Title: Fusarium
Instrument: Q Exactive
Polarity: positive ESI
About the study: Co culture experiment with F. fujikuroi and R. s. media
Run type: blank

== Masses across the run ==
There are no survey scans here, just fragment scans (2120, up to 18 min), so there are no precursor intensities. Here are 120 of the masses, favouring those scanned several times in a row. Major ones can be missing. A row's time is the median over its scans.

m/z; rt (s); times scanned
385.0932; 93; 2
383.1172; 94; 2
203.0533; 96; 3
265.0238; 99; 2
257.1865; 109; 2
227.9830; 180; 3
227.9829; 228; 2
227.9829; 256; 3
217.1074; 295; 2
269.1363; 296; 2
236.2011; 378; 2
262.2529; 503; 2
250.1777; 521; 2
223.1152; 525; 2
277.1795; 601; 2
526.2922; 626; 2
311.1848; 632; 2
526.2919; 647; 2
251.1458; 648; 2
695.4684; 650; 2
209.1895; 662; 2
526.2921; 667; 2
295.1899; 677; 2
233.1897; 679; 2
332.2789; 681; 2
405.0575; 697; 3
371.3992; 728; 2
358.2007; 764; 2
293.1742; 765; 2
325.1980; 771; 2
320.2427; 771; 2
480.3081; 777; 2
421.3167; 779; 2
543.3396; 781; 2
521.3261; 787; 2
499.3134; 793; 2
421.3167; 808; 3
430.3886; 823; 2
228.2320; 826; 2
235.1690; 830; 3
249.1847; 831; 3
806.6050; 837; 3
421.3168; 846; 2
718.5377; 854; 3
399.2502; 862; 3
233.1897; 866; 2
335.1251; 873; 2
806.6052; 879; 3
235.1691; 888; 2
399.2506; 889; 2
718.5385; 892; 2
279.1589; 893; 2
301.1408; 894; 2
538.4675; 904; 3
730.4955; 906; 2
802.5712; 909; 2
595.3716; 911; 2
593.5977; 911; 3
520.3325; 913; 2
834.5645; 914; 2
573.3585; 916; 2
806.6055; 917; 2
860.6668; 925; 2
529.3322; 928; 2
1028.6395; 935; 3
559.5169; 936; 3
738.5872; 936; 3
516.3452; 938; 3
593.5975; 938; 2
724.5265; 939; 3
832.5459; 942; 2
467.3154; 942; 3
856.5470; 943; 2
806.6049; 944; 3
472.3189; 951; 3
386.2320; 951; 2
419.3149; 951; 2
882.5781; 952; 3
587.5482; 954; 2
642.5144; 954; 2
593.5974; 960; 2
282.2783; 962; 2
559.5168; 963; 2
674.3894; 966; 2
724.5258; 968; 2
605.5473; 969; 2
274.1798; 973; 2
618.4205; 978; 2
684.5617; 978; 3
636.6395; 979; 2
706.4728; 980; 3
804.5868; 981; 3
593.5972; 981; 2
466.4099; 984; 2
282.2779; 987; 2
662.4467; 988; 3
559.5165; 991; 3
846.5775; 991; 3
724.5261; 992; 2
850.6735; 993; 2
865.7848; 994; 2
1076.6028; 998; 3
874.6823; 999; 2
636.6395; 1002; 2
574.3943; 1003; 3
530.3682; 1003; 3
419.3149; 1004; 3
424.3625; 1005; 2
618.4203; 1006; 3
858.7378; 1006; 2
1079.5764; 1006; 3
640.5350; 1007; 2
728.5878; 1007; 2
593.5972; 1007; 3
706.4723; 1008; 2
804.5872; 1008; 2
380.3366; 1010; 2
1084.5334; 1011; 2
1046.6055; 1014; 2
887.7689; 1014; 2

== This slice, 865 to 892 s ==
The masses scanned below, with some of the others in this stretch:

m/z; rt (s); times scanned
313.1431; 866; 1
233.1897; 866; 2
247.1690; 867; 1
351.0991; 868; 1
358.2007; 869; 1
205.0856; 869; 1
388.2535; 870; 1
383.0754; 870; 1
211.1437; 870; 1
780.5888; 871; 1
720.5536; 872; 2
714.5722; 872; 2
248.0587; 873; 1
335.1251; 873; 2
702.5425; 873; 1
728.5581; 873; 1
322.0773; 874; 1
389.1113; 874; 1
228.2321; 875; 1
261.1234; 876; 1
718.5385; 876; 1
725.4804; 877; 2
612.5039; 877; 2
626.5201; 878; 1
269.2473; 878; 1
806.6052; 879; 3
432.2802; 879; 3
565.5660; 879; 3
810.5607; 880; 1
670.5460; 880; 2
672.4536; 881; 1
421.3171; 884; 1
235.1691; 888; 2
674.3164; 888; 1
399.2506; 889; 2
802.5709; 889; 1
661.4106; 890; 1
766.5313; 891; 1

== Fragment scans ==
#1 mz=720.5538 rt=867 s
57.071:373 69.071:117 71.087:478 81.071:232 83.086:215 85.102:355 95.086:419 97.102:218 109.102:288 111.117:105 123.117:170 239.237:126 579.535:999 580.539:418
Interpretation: Composition C39H79NO8P+; not identified further. Estimated probability 1.00.
Peaks:
- 57.071 C4H9+
- 69.071 C5H9+
- 71.087 C5H11+
- 81.071 C6H9+
- 83.086 C6H11+
- 85.102 C6H13+
- 95.086 C7H11+
- 97.102 C7H13+
- 109.102 C8H13+
- 111.117 C8H15+
- 123.117 C9H15+
- 239.237 C16H31O+
- 579.535 C37H71O4+

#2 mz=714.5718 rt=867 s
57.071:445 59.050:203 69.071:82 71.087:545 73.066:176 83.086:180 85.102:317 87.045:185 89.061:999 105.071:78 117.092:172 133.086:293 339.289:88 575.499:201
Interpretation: Ion C37H80NO11+, likely [M+NH4]+ of C37H76O11; structure open. Estimated probability 0.91. Class: Organooxygen compounds.
Peaks:
- 57.071 C4H9+
- 59.050 C3H7O+
- 69.071 C5H9+
- 71.087 C5H11+
- 73.066 C4H9O+
- 83.086 C6H11+
- 85.102 C6H13+
- 87.045 C4H7O2+
- 105.071 C8H9+
- 117.092 C6H13O2+
- 339.289 C21H39O3+

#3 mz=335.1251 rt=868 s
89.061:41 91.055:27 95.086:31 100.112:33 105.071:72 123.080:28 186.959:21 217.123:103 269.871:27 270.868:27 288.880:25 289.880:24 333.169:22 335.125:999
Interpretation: Best ion formula, uncertain: C19H20NaO4+. Estimated probability 0.63.
Possible structures for C19H20O4 [M+Na]+ (probability):
- ethyl 5-oxo-5-(4-phenoxyphenyl)pentanoate, CCOC(=O)CCCC(=O)c1ccc(Oc2ccccc2)cc1 5%
- ethyl 5-oxo-5-(3-phenoxyphenyl)pentanoate, CCOC(=O)CCCC(=O)c1cccc(Oc2ccccc2)c1 5%
- other 90%
Peaks:
- 91.055 C7H7+
- 95.086 C7H11+
- 105.071 C8H9+
- 123.080 C8H11O+
- 217.123 C14H17O2+
- 335.125 C19H20NaO4+ (precursor)

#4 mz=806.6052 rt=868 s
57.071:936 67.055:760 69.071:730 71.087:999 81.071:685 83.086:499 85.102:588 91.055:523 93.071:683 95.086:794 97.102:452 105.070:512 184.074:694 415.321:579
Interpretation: Best ion formula, uncertain: C47H85NO7P+. This ion alone may not settle the call. Estimated probability 0.81.
Peaks:
- 57.071 C4H9+
- 67.055 C5H7+
- 69.071 C5H9+
- 71.087 C5H11+
- 81.071 C6H9+
- 83.086 C6H11+
- 85.102 C6H13+
- 91.055 C7H7+
- 93.071 C7H9+
- 95.086 C7H11+
- 97.102 C7H13+
- 105.070 C8H9+
- 184.074 C5H15NO4P+
- 415.321 C27H43O3+

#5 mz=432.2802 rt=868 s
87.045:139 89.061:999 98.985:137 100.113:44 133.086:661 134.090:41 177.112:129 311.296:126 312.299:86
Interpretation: [M+NH4]+ of C18H38O10; best candidate, uncertain: Nonaethylene glycol, OCCOCCOCCOCCOCCOCCOCCOCCOCCO. Estimated probability 0.66.
Possible structures for C18H38O10 [M+NH4]+ (probability):
- Nonaethylene glycol, OCCOCCOCCOCCOCCOCCOCCOCCOCCO 66%
- other 34%
Peaks:
- 87.045 C4H7O2+
- 89.061 C4H9O2+
- 133.086 C6H13O3+
- 177.112 C8H17O4+

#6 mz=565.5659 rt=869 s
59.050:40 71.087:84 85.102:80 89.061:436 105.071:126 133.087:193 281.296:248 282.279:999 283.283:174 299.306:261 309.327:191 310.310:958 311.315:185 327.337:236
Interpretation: Likely N-[2-(hexadecanoylamino)ethyl]octadecanamide, CCCCCCCCCCCCCCCCCC(=O)NCCNC(=O)CCCCCCCCCCCCCCC or a close isomer (C36H72N2O2, [M+H]+). Estimated probability 0.71.
Peaks:
- 59.050 C3H7O+
- 71.087 C5H11+
- 85.102 C6H13+
- 105.071 C8H9+
- 281.296 C18H37N2+
- 282.279 C18H36NO+
- 299.306 C18H39N2O+
- 309.327 C20H41N2+
- 310.310 C20H40NO+
- 327.337 C20H43N2O+

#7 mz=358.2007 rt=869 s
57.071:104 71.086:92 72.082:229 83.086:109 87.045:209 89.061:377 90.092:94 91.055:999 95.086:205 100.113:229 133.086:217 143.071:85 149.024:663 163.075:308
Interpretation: Best ion formula, uncertain: C21H28NO4+. Estimated probability 0.80.
Peaks:
- 57.071 C4H9+
- 71.086 C5H11+
- 72.082 C4H10N+
- 83.086 C6H11+
- 87.045 C4H7O2+
- 90.092 C4H12NO+
- 91.055 C7H7+
- 95.086 C7H11+
- 100.113 C6H14N+
- 143.071 C7H11O3+
- 149.024 C8H5O3+
- 163.075 C10H11O2+

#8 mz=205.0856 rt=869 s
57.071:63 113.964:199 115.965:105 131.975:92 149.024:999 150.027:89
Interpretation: Likely Monobutyl phthalate, CCCCOC(=O)c1ccccc1C(=O)O (C12H14O4, [M+H-H2O]+). Estimated probability 0.72.
Possible structures for C12H14O4 [M+H-H2O]+ (probability):
- Monobutyl phthalate, CCCCOC(=O)c1ccccc1C(=O)O 72%
- other 28%
Peaks:
- 57.071 C4H9+ (piece *CCCC)
- 149.024 C8H5O3+ (piece *C(=O)c1ccccc1C(=O)O)

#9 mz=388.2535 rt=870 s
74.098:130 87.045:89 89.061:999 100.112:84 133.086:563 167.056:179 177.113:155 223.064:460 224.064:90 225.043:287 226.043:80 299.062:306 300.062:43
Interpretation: [M+NH4]+ of C16H34O9; best candidate, uncertain: Octaethylene glycol, OCCOCCOCCOCCOCCOCCOCCOCCO. Estimated probability 0.59.
Possible structures for C16H34O9 [M+NH4]+ (probability):
- Octaethylene glycol, OCCOCCOCCOCCOCCOCCOCCOCCO 59%
- other 41%
Peaks:
- 87.045 C4H7O2+
- 89.061 C4H9O2+
- 133.086 C6H13O3+
- 167.056 C5H11O6+
- 177.113 C8H17O4+

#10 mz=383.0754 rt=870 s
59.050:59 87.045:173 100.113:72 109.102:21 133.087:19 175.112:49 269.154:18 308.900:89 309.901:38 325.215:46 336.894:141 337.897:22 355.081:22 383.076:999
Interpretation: Precursor loses CO to 355.081. Small ions: 133.087 C6H13O3+, 109.102 C8H13+, 100.113 C6H14N+, 87.045 C4H7O2+, 59.050 C3H7O+. Formula: undetermined. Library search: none.

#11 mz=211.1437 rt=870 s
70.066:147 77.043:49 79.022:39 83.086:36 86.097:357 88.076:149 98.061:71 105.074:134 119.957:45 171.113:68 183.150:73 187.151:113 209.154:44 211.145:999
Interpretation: Composition C11H19N2O2+; not identified further. Estimated probability 0.99. Class: Carboxylic acids and derivatives.
Possible structures for C11H18N2O2 [M+H]+ (probability):
- Cyclo(proline-leucine), CC(C)CC1NC(=O)C2CCCN2C1=O 10%
- other 90%
Peaks:
- 70.066 C4H8N+
- 83.086 C6H11+
- 86.097 C5H12N+
- 88.076 C4H10NO+
- 98.061 C5H8NO+
- 171.113 C8H15N2O2+ (loss of C3H4)
- 183.150 C10H19N2O+ (loss of CO)
- 211.145 C11H19N2O2+ (precursor)

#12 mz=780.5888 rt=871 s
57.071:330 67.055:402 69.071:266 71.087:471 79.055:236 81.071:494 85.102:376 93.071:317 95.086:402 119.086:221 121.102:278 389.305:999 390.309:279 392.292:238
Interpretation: Composition C45H83NO7P+; not identified further. Estimated probability 0.96.
Peaks:
- 57.071 C4H9+
- 67.055 C5H7+
- 69.071 C5H9+
- 71.087 C5H11+
- 79.055 C6H7+
- 81.071 C6H9+
- 85.102 C6H13+
- 93.071 C7H9+
- 95.086 C7H11+
- 119.086 C9H11+
- 121.102 C9H13+
- 389.305 C25H41O3+
- 392.292 C20H43NO4P+

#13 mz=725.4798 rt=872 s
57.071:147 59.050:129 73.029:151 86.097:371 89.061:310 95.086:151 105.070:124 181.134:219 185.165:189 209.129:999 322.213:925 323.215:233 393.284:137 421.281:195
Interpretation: Small ions: 105.070 C8H9+, 95.086 C7H11+, 89.061 C4H9O2+, 86.097 C5H12N+, 73.029 C3H5O2+, 59.050 C3H7O+, 57.071 C4H9+. Possible markers: 89.061 (polyethylene glycol unit), 86.097 (leucine or isoleucine immonium). Formula: undetermined. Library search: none.

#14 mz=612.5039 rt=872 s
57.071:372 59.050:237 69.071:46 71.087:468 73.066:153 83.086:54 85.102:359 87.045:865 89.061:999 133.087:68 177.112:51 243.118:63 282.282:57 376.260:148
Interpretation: [M+NH4]+ of C32H66O9; a weak lead is CCCCCCCCCCCCCCCCOCCOCCOCCOCCOCCOCCOCCOCCO or something close to it. Estimated probability 0.52.
Possible structures for C32H66O9 [M+NH4]+ (probability):
- CCCCCCCCCCCCCCCCOCCOCCOCCOCCOCCOCCOCCOCCO 24%
- CCCCCCCCCCCCCCOCC(C)OCC(C)OCCOCCOCCOCCOCCOCCO 8%
- CCCCCCCCCCCCCCCOCC(C)OCCOCCOCCOCCOCCOCCOCCO 3%
- other 65%
Peaks:
- 57.071 C4H9+
- 59.050 C3H7O+
- 69.071 C5H9+
- 71.087 C5H11+
- 83.086 C6H11+
- 85.102 C6H13+
- 87.045 C4H7O2+
- 282.282 C18H36NO+

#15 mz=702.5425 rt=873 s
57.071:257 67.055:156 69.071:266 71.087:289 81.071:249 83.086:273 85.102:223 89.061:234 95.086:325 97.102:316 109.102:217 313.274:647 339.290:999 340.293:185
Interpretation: Composition C39H77NO7P+; not identified further. Estimated probability 1.00.
Peaks:
- 57.071 C4H9+
- 67.055 C5H7+
- 69.071 C5H9+
- 71.087 C5H11+
- 81.071 C6H9+
- 83.086 C6H11+
- 85.102 C6H13+
- 95.086 C7H11+
- 97.102 C7H13+
- 109.102 C8H13+
- 313.274 C19H37O3+
- 339.290 C21H39O3+

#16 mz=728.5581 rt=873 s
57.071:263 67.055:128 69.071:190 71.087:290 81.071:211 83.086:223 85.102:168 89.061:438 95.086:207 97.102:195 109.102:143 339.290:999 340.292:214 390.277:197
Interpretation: Likely the lipid PE O-36:3 (C41H78NO7P, [M+H]+). Estimated probability 0.89.
Peaks:
- 57.071 C4H9+
- 67.055 C5H7+
- 69.071 C5H9+
- 71.087 C5H11+
- 81.071 C6H9+
- 83.086 C6H11+
- 85.102 C6H13+
- 95.086 C7H11+
- 97.102 C7H13+
- 109.102 C8H13+
- 339.290 C21H39O3+
- 390.277 C20H41NO4P+

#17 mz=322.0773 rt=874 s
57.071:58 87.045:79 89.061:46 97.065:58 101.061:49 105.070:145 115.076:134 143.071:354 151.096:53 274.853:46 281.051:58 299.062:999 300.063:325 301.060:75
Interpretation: Likely siloxane background ion. Estimated probability 0.95.

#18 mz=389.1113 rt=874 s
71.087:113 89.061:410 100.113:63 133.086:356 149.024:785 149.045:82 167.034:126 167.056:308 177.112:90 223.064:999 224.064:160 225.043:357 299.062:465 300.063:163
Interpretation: Small ions: 133.086 C6H13O3+, 100.113 C6H14N+, 89.061 C4H9O2+. Possible markers: 133.086 (polyethylene glycol unit), 89.061 (polyethylene glycol unit). Formula: undetermined. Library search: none.

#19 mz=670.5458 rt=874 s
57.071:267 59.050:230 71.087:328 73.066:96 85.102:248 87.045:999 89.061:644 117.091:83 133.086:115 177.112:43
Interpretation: Ion C35H76NO10+, likely [M+NH4]+ of C35H72O10; structure open. Estimated probability 0.94.
Possible structures for C35H72O10 [M+NH4]+ (probability):
- CCCCCCCCCCCCOCC(C)OCC(C)OCC(C)OCC(C)OCC(C)OCCOCCOCCOCCO 7%
- CCCCCCCCCCCCOCCOCCOCCOCCOCCOCCOCCOCCOCCOCCCCC 7%
- CCCCCCCCCCCCOCCOCCOCCOCCOC(C)COC(C)COC(C)COC(C)COC(C)CO 5%
- CCCCCCCCCCCCOCCOCCOCCOCCOCCOCCOCCOCCOCCOCC(C)CC 5%
- other 76%
Peaks:
- 57.071 C4H9+
- 59.050 C3H7O+
- 71.087 C5H11+
- 73.066 C4H9O+
- 85.102 C6H13+
- 87.045 C4H7O2+
- 117.091 C6H13O2+

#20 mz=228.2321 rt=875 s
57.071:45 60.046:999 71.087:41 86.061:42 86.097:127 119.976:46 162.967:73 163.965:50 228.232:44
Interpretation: Ion C14H30NO+, likely [M+H]+ of C14H29NO; structure open. Estimated probability 0.96.
Peaks:
- 57.071 C4H9+
- 60.046 C2H6NO+
- 71.087 C5H11+
- 86.061 C4H8NO+
- 86.097 C5H12N+
- 228.232 C14H30NO+ (precursor)

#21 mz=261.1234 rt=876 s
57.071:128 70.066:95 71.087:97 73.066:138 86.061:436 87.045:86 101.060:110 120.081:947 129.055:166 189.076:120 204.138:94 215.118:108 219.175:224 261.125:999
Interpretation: Best ion formula, uncertain: C14H17N2O3+. Estimated probability 0.81.
Peaks:
- 57.071 C4H9+
- 70.066 C4H8N+
- 71.087 C5H11+
- 73.066 C4H9O+
- 86.061 C4H8NO+
- 87.045 C4H7O2+
- 101.060 C5H9O2+
- 120.081 C8H10N+
- 129.055 C6H9O3+
- 215.118 C13H15N2O+ (loss of CH2O2)
- 261.125 C14H17N2O3+ (precursor)

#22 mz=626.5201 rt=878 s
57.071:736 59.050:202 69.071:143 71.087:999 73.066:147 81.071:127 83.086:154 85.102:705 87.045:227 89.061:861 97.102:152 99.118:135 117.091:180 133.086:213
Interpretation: Ion C33H72NO9+, likely [M+NH4]+ of C33H68O9; structure open. Estimated probability 0.96. Class: Organooxygen compounds.
Possible structures for C33H68O9 [M+NH4]+ (probability):
- CCCCCCCCCCCCCCCCCOCCOCCOCCOCCOCCOCCOCCOCCO 18%
- CCCCCCCCCCCCCCCOCC(C)OCC(C)OCCOCCOCCOCCOCCOCCO 9%
- CCCCCCCCCCCCOCC(C)OCC(C)OCC(C)OCC(C)OCC(C)OCCOCCOCCO 6%
- other 67%
Peaks:
- 57.071 C4H9+
- 59.050 C3H7O+
- 69.071 C5H9+
- 71.087 C5H11+
- 73.066 C4H9O+
- 81.071 C6H9+
- 83.086 C6H11+
- 85.102 C6H13+
- 87.045 C4H7O2+
- 97.102 C7H13+
- 99.118 C7H15+
- 117.091 C6H13O2+

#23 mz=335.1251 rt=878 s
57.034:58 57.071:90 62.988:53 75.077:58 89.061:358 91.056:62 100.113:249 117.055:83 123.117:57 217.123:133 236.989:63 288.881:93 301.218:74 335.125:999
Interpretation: Small ions: 123.117 C9H15+, 117.055 C5H9O3+, 100.113 C6H14N+, 89.061 C4H9O2+, 57.034 C3H5O+. Possible markers: 89.061 (polyethylene glycol unit). Formula: undetermined. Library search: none.

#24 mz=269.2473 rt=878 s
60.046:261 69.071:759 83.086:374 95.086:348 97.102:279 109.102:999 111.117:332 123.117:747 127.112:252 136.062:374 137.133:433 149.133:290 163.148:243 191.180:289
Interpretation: Small ions: 137.133 C10H17+, 127.112 C8H15O+, 123.117 C9H15+, 111.117 C8H15+, 109.102 C8H13+, 97.102 C7H13+, 95.086 C7H11+, 83.086 C6H11+, 69.071 C5H9+. Formula: undetermined. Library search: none.

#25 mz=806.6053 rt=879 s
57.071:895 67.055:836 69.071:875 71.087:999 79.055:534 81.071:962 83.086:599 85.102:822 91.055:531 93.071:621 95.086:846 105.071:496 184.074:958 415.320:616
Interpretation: Best ion formula, uncertain: C47H85NO7P+. Estimated probability 0.73.
Peaks:
- 57.071 C4H9+
- 67.055 C5H7+
- 69.071 C5H9+
- 71.087 C5H11+
- 79.055 C6H7+
- 81.071 C6H9+
- 83.086 C6H11+
- 85.102 C6H13+
- 91.055 C7H7+
- 93.071 C7H9+
- 95.086 C7H11+
- 105.071 C8H9+
- 184.074 C5H15NO4P+

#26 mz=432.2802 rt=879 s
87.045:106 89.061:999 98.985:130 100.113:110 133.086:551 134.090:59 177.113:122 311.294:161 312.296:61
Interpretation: Likely Nonaethylene glycol, OCCOCCOCCOCCOCCOCCOCCOCCOCCO (C18H38O10, [M+NH4]+). Estimated probability 0.84. Class: Organooxygen compounds.
Possible structures for C18H38O10 [M+NH4]+ (probability):
- Nonaethylene glycol, OCCOCCOCCOCCOCCOCCOCCOCCOCCO 84%
- other 16%
Peaks:
- 87.045 C4H7O2+
- 89.061 C4H9O2+ (piece *CCOCCO)
- 133.086 C6H13O3+ (piece *CCOCCOCCO)
- 177.113 C8H17O4+ (piece *CCOCCOCCOCCO)

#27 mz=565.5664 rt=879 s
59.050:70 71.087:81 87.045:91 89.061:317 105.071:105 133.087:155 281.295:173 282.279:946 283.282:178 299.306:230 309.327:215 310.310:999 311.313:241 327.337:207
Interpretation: Likely N-[2-(hexadecanoylamino)ethyl]octadecanamide, CCCCCCCCCCCCCCCCCC(=O)NCCNC(=O)CCCCCCCCCCCCCCC or a close isomer (C36H72N2O2, [M+H]+). Estimated probability 0.71.
Peaks:
- 59.050 C3H7O+
- 71.087 C5H11+
- 87.045 C4H7O2+
- 105.071 C8H9+
- 281.295 C18H37N2+
- 282.279 C18H36NO+
- 299.306 C18H39N2O+
- 309.327 C20H41N2+
- 310.310 C20H40NO+
- 327.337 C20H43N2O+

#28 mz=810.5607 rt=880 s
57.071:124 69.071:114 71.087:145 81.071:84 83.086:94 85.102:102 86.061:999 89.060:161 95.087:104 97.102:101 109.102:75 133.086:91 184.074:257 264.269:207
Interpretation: Best ion formula, uncertain: C45H81NO9P+. This ion alone may not settle the call. Estimated probability 0.57.
Peaks:
- 57.071 C4H9+
- 69.071 C5H9+
- 71.087 C5H11+
- 81.071 C6H9+
- 83.086 C6H11+
- 85.102 C6H13+
- 86.061 C4H8NO+
- 95.087 C7H11+
- 97.102 C7H13+
- 109.102 C8H13+
- 184.074 C5H15NO4P+
- 264.269 C18H34N+

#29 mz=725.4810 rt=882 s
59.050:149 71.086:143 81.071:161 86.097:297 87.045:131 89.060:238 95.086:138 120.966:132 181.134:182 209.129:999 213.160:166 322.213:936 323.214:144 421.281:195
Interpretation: Small ions: 95.086 C7H11+, 89.060 C4H9O2+, 87.045 C4H7O2+, 86.097 C5H12N+, 81.071 C6H9+, 71.086 C5H11+. Possible markers: 89.060 (polyethylene glycol unit), 86.097 (leucine or isoleucine immonium). Formula: undetermined. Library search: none.

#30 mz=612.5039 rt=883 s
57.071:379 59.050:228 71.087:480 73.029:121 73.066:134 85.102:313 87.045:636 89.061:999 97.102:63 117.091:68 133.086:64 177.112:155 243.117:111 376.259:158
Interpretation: [M+NH4]+ of C32H66O9; a weak lead is CCCCCCCCCCCCCCCCOCCOCCOCCOCCOCCOCCOCCOCCO or something close to it. Estimated probability 0.52.
Possible structures for C32H66O9 [M+NH4]+ (probability):
- CCCCCCCCCCCCCCCCOCCOCCOCCOCCOCCOCCOCCOCCO 24%
- CCCCCCCCCCCCCCOCC(C)OCC(C)OCCOCCOCCOCCOCCOCCO 8%
- CCCCCCCCCCCCCCCOCC(C)OCCOCCOCCOCCOCCOCCOCCO 3%
- other 65%
Peaks:
- 57.071 C4H9+
- 59.050 C3H7O+
- 71.087 C5H11+
- 73.029 C3H5O2+
- 73.066 C4H9O+
- 85.102 C6H13+
- 87.045 C4H7O2+
- 97.102 C7H13+
- 117.091 C6H13O2+

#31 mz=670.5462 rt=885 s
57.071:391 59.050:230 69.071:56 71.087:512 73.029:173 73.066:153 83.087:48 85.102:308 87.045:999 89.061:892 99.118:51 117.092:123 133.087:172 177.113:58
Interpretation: Ion C35H76NO10+, likely [M+NH4]+ of C35H72O10; structure open. Estimated probability 0.95.
Possible structures for C35H72O10 [M+NH4]+ (probability):
- CCCCCCCCCCCCOCC(C)OCC(C)OCC(C)OCC(C)OCC(C)OCCOCCOCCOCCO 7%
- CCCCCCCCCCCCOCCOCCOCCOCCOCCOCCOCCOCCOCCOCCCCC 7%
- CCCCCCCCCCCCOCCOCCOCCOCCOC(C)COC(C)COC(C)COC(C)COC(C)CO 5%
- CCCCCCCCCCCCOCCOCCOCCOCCOCCOCCOCCOCCOCCOCC(C)CC 5%
- other 76%
Peaks:
- 57.071 C4H9+
- 59.050 C3H7O+
- 69.071 C5H9+
- 71.087 C5H11+
- 73.029 C3H5O2+
- 73.066 C4H9O+
- 83.087 C6H11+
- 85.102 C6H13+
- 87.045 C4H7O2+
- 99.118 C7H15+
- 117.092 C6H13O2+

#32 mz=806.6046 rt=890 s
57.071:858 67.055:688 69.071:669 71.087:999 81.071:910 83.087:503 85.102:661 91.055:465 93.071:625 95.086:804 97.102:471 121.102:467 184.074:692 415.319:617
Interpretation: Best ion formula, uncertain: C47H85NO7P+. This ion alone may not settle the call. Estimated probability 0.87.
Peaks:
- 57.071 C4H9+
- 67.055 C5H7+
- 69.071 C5H9+
- 71.087 C5H11+
- 81.071 C6H9+
- 83.087 C6H11+
- 85.102 C6H13+
- 91.055 C7H7+
- 93.071 C7H9+
- 95.086 C7H11+
- 97.102 C7H13+
- 121.102 C9H13+
- 184.074 C5H15NO4P+

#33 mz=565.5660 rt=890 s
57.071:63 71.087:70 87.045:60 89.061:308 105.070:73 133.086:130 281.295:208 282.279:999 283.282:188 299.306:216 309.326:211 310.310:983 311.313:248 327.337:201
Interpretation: Likely N-[2-(hexadecanoylamino)ethyl]octadecanamide, CCCCCCCCCCCCCCCCCC(=O)NCCNC(=O)CCCCCCCCCCCCCCC or a close isomer (C36H72N2O2, [M+H]+). Estimated probability 0.71.
Peaks:
- 57.071 C4H9+
- 71.087 C5H11+
- 87.045 C4H7O2+
- 105.070 C8H9+
- 281.295 C18H37N2+
- 282.279 C18H36NO+
- 299.306 C18H39N2O+
- 309.326 C20H41N2+
- 310.310 C20H40NO+
- 327.337 C20H43N2O+

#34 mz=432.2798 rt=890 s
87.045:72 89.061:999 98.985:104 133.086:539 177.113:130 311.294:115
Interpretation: [M+NH4]+ of C18H38O10; best candidate, uncertain: Nonaethylene glycol, OCCOCCOCCOCCOCCOCCOCCOCCOCCO. Estimated probability 0.67. Class: Organooxygen compounds.
Possible structures for C18H38O10 [M+NH4]+ (probability):
- Nonaethylene glycol, OCCOCCOCCOCCOCCOCCOCCOCCOCCO 67%
- other 33%
Peaks:
- 87.045 C4H7O2+
- 89.061 C4H9O2+
- 133.086 C6H13O3+
- 177.113 C8H17O4+

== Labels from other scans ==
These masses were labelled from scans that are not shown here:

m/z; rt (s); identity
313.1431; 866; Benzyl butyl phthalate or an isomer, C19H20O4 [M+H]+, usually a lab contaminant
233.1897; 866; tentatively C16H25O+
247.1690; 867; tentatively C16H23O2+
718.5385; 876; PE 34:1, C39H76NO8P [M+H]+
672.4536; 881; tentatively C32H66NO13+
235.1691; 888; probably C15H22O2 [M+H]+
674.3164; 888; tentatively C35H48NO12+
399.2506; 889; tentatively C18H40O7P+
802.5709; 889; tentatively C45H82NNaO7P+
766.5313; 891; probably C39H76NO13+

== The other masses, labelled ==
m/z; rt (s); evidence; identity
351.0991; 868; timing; probably [M+K]+ of the molecule that gives 313.1431 (Benzyl butyl phthalate or an isomer), usually a lab contaminant
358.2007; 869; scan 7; tentatively C21H28NO4+
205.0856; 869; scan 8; likely Monobutyl phthalate, C12H14O4 [M+H-H2O]+, usually a lab contaminant
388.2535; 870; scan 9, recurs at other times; tentatively Octaethylene glycol, C16H34O9 [M+NH4]+, usually a lab contaminant (perhaps background, or a peak's tail)
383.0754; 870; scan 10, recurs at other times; no label (perhaps background, or a peak's tail)
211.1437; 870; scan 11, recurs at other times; C11H19N2O2+ (perhaps background, or a peak's tail)
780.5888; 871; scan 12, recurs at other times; C45H83NO7P+ (perhaps background, or a peak's tail)
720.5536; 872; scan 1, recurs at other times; C39H79NO8P+ (perhaps background, or a peak's tail)
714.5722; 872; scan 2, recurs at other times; probably C37H76O11 [M+NH4]+ (perhaps background, or a peak's tail)
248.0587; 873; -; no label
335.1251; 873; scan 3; tentatively C19H20NaO4+
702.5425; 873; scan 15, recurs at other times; C39H77NO7P+ (perhaps background, or a peak's tail)
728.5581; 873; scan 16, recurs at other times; likely PE O-36:3, C41H78NO7P [M+H]+ (perhaps background, or a peak's tail)
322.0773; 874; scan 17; probably a siloxane background ion
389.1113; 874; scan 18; no label
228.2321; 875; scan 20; probably C14H29NO [M+H]+
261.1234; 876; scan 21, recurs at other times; tentatively C14H17N2O3+ (perhaps background, or a peak's tail)
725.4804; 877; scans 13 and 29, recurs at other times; no label (perhaps background, or a peak's tail)
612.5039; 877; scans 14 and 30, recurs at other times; tentatively CCCCCCCCCCCCCCCCOCCOCCOCCOCCOCCOCCOCCOCCO or an isomer, C32H66O9 [M+NH4]+, usually a lab contaminant (perhaps background, or a peak's tail)
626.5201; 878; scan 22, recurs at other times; probably C33H68O9 [M+NH4]+ (perhaps background, or a peak's tail)
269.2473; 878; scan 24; no label
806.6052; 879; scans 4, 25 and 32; tentatively C47H85NO7P+
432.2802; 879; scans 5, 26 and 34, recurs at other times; likely Nonaethylene glycol, C18H38O10 [M+NH4]+, usually a lab contaminant (perhaps background, or a peak's tail)
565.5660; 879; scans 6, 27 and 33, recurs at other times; likely N-[2-(hexadecanoylamino)ethyl]octadecanamide or an isomer, C36H72N2O2 [M+H]+, usually a lab contaminant (perhaps background, or a peak's tail)
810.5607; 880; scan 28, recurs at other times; tentatively C45H81NO9P+ (perhaps background, or a peak's tail)
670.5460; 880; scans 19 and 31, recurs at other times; probably C35H72O10 [M+NH4]+ (perhaps background, or a peak's tail)
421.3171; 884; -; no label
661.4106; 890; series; probably a PEG-type polymer or detergent, in a series 44.026 Da apart in neutral mass

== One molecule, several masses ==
- At 866 s, 2 masses probably come from one molecule, Benzyl butyl phthalate or an isomer (C19H20O4), usually a lab contaminant: 313.1431 [M+H]+ and 351.0991 [M+K]+.